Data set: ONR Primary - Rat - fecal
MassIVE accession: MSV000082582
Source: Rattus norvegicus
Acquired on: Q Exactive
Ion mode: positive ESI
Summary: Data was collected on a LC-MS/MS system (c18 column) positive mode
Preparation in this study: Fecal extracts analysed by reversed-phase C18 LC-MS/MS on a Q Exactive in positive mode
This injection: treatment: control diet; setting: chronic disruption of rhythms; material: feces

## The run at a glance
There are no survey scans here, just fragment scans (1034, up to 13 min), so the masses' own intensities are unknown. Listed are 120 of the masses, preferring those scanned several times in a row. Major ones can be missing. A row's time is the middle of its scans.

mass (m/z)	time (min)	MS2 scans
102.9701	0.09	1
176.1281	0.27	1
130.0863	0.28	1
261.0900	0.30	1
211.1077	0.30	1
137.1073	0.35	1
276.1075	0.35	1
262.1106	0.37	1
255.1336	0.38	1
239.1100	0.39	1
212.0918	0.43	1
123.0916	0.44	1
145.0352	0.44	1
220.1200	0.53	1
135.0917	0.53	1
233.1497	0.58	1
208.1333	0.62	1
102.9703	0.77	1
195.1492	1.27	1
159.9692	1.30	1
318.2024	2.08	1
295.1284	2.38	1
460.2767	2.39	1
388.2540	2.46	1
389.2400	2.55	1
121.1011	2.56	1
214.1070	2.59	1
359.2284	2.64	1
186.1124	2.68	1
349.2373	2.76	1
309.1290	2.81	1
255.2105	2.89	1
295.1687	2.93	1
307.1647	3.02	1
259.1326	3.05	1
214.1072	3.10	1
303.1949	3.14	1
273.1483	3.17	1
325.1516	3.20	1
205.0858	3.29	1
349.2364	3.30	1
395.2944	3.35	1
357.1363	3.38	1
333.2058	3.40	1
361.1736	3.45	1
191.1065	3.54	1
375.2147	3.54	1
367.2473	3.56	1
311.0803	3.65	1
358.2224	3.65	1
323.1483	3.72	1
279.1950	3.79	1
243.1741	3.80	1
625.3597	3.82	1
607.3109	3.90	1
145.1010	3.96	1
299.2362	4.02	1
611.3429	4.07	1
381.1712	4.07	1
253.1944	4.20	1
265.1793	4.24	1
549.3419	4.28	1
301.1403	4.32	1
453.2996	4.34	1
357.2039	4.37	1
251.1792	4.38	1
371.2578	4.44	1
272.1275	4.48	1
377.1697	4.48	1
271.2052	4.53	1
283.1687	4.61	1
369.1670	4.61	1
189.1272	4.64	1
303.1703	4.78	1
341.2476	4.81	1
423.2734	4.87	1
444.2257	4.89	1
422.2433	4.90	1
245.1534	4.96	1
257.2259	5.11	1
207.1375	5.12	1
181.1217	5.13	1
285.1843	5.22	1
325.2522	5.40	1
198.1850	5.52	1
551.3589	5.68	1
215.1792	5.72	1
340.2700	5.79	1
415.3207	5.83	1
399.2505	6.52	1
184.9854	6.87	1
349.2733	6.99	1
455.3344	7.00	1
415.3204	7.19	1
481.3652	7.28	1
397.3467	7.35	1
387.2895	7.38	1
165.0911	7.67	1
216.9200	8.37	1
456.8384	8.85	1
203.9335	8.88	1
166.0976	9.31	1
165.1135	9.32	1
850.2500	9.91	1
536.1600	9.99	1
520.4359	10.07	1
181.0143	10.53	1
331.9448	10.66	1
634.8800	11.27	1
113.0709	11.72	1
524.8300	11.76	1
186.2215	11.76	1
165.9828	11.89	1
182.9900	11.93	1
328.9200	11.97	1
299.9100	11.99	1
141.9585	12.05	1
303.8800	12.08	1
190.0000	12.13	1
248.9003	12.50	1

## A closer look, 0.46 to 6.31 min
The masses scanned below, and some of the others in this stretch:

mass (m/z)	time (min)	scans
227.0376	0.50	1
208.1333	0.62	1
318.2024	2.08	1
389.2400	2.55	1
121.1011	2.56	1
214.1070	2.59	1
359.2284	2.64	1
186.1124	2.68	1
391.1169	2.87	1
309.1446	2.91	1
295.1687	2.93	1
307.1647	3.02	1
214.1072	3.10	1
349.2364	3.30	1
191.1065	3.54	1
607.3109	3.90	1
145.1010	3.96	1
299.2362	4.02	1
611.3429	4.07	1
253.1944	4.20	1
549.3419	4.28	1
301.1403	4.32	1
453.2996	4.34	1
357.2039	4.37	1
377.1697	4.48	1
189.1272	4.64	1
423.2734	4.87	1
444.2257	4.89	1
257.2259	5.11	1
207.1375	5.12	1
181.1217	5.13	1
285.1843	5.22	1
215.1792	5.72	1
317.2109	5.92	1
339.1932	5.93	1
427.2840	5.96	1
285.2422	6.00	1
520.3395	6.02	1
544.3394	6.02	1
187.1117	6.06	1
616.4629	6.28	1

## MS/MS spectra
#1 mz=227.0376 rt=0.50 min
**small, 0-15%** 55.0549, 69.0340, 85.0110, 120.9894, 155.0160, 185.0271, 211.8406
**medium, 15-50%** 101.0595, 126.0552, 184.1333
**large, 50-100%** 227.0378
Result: Precursor loses C2H2O to 185.0271. By mass alone: 101.0595 C5H9O2+, 69.0340 C4H5O+.

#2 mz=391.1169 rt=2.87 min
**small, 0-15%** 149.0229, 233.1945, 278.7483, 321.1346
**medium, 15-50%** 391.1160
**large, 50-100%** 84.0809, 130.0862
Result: By mass alone: 130.0862 C6H12NO2+, 84.0809 C5H10N+. Often a marker: 84.0809 (lysine or pipecolate immonium); isomers are possible. Formula candidates: C15H23N2O8S+, score 0.26; C18H20ClN4O4+, score 0.18.

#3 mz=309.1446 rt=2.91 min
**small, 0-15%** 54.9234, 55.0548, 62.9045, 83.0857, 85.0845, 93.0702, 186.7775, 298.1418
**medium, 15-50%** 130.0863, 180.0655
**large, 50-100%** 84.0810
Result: Formula candidates: C15H21N2O5+, score 0.89. If right, neutral C15H20N2O5, [M+H]+. Under C15H21N2O5+: peaks explained: 180.0655 C9H10NO3+, 130.0863 C6H12NO2+, 84.0810 C5H10N+, 83.0857 C6H11+, 55.0548 C4H7+.

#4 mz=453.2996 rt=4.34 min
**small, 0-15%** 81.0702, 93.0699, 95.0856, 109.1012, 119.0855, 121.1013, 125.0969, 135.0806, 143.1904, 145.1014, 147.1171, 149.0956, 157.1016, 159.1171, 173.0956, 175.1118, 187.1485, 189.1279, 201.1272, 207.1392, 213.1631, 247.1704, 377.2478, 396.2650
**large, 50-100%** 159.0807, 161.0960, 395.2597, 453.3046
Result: Formula candidates: C29H41O4+, score 0.86. Under C29H41O4+: peaks explained: 395.2597 C26H35O3+, 377.2478 C26H33O2+, 247.1704 C16H23O2+, 213.1631 C16H21+, 201.1272 C14H17O+, 189.1279 C13H17O+, 187.1485 C14H19+, 175.1118 C12H15O+, 173.0956 C12H13O+, 161.0960 C11H13O+, 159.1171 C12H15+, 159.0807 C11H11O+, 157.1016 C12H13+, 149.0956 C10H13O+, 147.1171 C11H15+, 145.1014 C11H13+, 135.0806 C9H11O+, 125.0969 C8H13O+, 121.1013 C9H13+, 119.0855 C9H11+, 109.1012 C8H13+, 95.0856 C7H11+, 93.0699 C7H9+, 81.0702 C6H9+.

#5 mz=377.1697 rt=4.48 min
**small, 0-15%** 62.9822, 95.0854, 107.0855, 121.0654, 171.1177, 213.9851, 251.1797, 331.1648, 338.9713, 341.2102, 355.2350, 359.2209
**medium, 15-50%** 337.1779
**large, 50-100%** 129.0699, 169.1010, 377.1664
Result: Precursor loses CH2O2 to 331.1648. Formula candidates: C15H31NaO7P+, score 0.66. If right, neutral C15H31O7P, [M+Na]+. Under C15H31NaO7P+: peaks explained: 337.1779 C15H30O6P+, 331.1648 C14H29NaO5P+, 171.1177 C13H15+, 169.1010 C13H13+, 129.0699 C10H9+, 121.0654 C8H9O+, 107.0855 C8H11+, 95.0854 C7H11+.

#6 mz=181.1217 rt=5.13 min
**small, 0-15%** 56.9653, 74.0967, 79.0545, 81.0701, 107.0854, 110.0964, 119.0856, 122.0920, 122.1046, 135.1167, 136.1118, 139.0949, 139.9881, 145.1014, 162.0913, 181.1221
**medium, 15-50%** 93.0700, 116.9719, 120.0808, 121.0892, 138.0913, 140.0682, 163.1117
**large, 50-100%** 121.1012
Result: Precursor loses H2O to 163.1117, C2H4O2 to 121.1012. By mass alone: 163.1117 C11H15O+, 138.0913 C8H12NO+, 136.1118 C9H14N+, 135.1167 C10H15+, 121.1012 C9H13+, 120.0808 C8H10N+, 119.0856 C9H11+, 107.0854 C8H11+, 93.0700 C7H9+, 74.0967 C4H12N+. Often a marker: 120.0808 (phenylalanine immonium); isomers are possible.

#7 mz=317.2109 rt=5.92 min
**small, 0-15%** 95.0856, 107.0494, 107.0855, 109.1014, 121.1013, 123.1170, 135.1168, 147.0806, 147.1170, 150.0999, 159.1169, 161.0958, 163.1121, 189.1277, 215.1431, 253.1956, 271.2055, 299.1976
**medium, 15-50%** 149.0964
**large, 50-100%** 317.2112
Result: Composition C20H29O3+; not identified further. Confidence 1.00. Likely class: Prenol lipids.
Fragment ions:
m/z 95.0856 C7H11+
m/z 107.0494 C7H7O+
m/z 107.0855 C8H11+
m/z 135.1168 C10H15+ (C10H14O3 lost)
m/z 147.0806 C10H11O+ (C10H18O2 lost)
m/z 149.0964 C10H13O+ (C10H16O2 lost)
m/z 159.1169 C12H15+ (C8H14O3 lost)
m/z 163.1121 C11H15O+ (C9H14O2 lost)
m/z 189.1277 C13H17O+ (C7H12O2 lost)
m/z 215.1431 C15H19O+ (C5H10O2 lost)
m/z 253.1956 C19H25+ (CH2O2 + H2O lost)
m/z 271.2055 C19H27O+ (CH2O2 lost)
m/z 317.2112 precursor

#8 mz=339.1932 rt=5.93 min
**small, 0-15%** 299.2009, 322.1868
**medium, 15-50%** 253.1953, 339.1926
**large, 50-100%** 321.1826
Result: Ion C20H28NaO3+, likely [M+Na]+ of C20H28O3; structure open. Confidence 0.92.
Structure candidates for C20H28O3 [M+Na]+, most likely first:
0.47 CC(C)(O)c1ccc2c(c1)CCC1C(C)(C(=O)O)CCCC21C
0.10 CC(C)c1ccc2c(c1)C(O)CC1C(C)(C(=O)O)CCCC21C
0.43 other
Fragment ions:
m/z 253.1953 C19H25+ (CH3NaO3 lost)
m/z 299.2009 C20H27O2+ (HNaO lost)
m/z 321.1826 C20H26NaO2+ (H2O lost)
m/z 339.1926 precursor

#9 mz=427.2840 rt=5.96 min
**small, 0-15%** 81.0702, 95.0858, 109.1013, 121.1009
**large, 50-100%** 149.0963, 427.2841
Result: Ion formula probably C27H39O4+. Confidence 0.86.
Fragment ions:
m/z 149.0963 C10H13O+
m/z 427.2841 precursor

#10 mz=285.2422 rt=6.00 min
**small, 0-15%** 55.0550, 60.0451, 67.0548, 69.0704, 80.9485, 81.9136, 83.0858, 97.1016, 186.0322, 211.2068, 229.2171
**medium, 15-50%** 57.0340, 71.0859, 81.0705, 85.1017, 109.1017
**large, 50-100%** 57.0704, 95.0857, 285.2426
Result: Ion C17H33O3+, likely [M+H-H2O]+ of C17H34O4; structure open. Confidence 0.85. Likely class: Glycerolipids.
Fragment ions:
m/z 55.0550 C4H7+
m/z 57.0340 C3H5O+
m/z 57.0704 C4H9+
m/z 67.0548 C5H7+
m/z 69.0704 C5H9+
m/z 71.0859 C5H11+
m/z 81.0705 C6H9+
m/z 83.0858 C6H11+
m/z 85.1017 C6H13+
m/z 95.0857 C7H11+ (C10H22O3 lost)
m/z 97.1016 C7H13+ (C10H20O3 lost)
m/z 109.1017 C8H13+ (C9H20O3 lost)
m/z 211.2068 C14H27O+ (C3H6O2 lost)
m/z 229.2171 C14H29O2+ (C3H4O lost)
m/z 285.2426 precursor

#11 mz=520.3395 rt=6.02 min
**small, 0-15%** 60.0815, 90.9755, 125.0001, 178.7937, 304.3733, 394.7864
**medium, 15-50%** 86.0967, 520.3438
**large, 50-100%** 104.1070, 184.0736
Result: lysophosphatidylcholine; LPC 18:2; C26H50NO7P; [M+H]+.
Fragment ions:
m/z 86.0967 C5H12N+
m/z 104.1070 C5H14NO+
m/z 125.0001 C2H6O4P+
m/z 184.0736 C5H15NO4P+
m/z 520.3438 precursor

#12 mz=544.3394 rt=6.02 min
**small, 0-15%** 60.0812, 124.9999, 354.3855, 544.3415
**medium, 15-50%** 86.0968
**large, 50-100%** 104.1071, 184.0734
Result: LPC 20:4, C28H50NO7P, [M+H]+; lysophosphatidylcholine by its class-specific fragments. The chain is known only by its carbons and double bonds.
Fragment ions:
m/z 60.0812 C3H10N+
m/z 86.0968 C5H12N+
m/z 104.1071 C5H14NO+
m/z 124.9999 C2H6O4P+
m/z 184.0734 C5H15NO4P+
m/z 544.3415 precursor

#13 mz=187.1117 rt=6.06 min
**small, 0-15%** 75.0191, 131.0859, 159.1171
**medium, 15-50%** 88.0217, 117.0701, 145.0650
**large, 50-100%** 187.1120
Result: Composition C13H15O+; not identified further. Confidence 0.99.
Fragment ions:
m/z 117.0701 C9H9+ (C4H6O lost)
m/z 131.0859 C10H11+ (C3H4O lost)
m/z 145.0650 C10H9O+ (C3H6 lost)
m/z 159.1171 C12H15+ (CO lost)
m/z 187.1120 precursor

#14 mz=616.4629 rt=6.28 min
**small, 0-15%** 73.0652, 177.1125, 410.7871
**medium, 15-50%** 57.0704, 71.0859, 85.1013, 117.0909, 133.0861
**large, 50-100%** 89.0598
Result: Ion C30H66NO11+, likely [M+NH4]+ of C30H62O11; structure open. Confidence 0.98. Likely class: Organooxygen compounds.
Structure candidates for C30H62O11 [M+NH4]+, most likely first:
0.46 CCCCCCCCCCOCCOCCOCCOCCOCCOCCOCCOCCOCCOCCO
0.54 other
Fragment ions:
m/z 57.0704 C4H9+
m/z 71.0859 C5H11+
m/z 73.0652 C4H9O+
m/z 85.1013 C6H13+
m/z 89.0598 C4H9O2+
m/z 117.0909 C6H13O2+
m/z 133.0861 C6H13O3+
m/z 177.1125 C8H17O4+

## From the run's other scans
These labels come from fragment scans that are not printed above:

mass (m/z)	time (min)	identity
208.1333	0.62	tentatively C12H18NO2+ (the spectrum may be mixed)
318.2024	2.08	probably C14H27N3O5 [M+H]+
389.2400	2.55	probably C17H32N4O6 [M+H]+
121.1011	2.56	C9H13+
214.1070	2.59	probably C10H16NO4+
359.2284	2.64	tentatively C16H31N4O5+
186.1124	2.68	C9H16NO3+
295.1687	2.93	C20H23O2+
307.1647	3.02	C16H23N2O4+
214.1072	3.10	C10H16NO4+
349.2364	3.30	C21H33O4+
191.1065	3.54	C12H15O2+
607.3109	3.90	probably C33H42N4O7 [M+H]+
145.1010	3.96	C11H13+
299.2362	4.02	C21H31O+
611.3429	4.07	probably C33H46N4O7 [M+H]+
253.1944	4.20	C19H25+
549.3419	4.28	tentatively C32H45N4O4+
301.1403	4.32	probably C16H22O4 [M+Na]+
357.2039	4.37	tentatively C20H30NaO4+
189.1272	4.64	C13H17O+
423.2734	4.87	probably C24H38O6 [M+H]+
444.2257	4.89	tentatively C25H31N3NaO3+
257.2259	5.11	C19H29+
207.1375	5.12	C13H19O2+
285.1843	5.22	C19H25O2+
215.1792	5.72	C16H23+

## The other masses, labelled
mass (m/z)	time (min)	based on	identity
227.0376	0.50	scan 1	not assigned
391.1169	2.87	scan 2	not assigned
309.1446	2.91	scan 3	not assigned
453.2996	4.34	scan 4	not assigned
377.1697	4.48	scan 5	not assigned
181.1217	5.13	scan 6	not assigned
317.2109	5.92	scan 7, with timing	probably [M+H]+ of the molecule that gives 339.1932 (C20H28O3)
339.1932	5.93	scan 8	probably C20H28O3 [M+Na]+
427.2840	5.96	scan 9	tentatively C27H39O4+
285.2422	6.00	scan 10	probably C17H34O4 [M+H-H2O]+
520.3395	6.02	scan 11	LPC 18:2, C26H50NO7P [M+H]+
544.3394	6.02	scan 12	LPC 20:4, C28H50NO7P [M+H]+
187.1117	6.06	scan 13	C13H15O+
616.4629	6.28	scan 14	probably C30H62O11 [M+NH4]+

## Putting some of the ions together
- At 5.93 min, 2 masses probably come from one molecule, C20H28O3: 339.1932 [M+Na]+ and 317.2109 [M+H]+.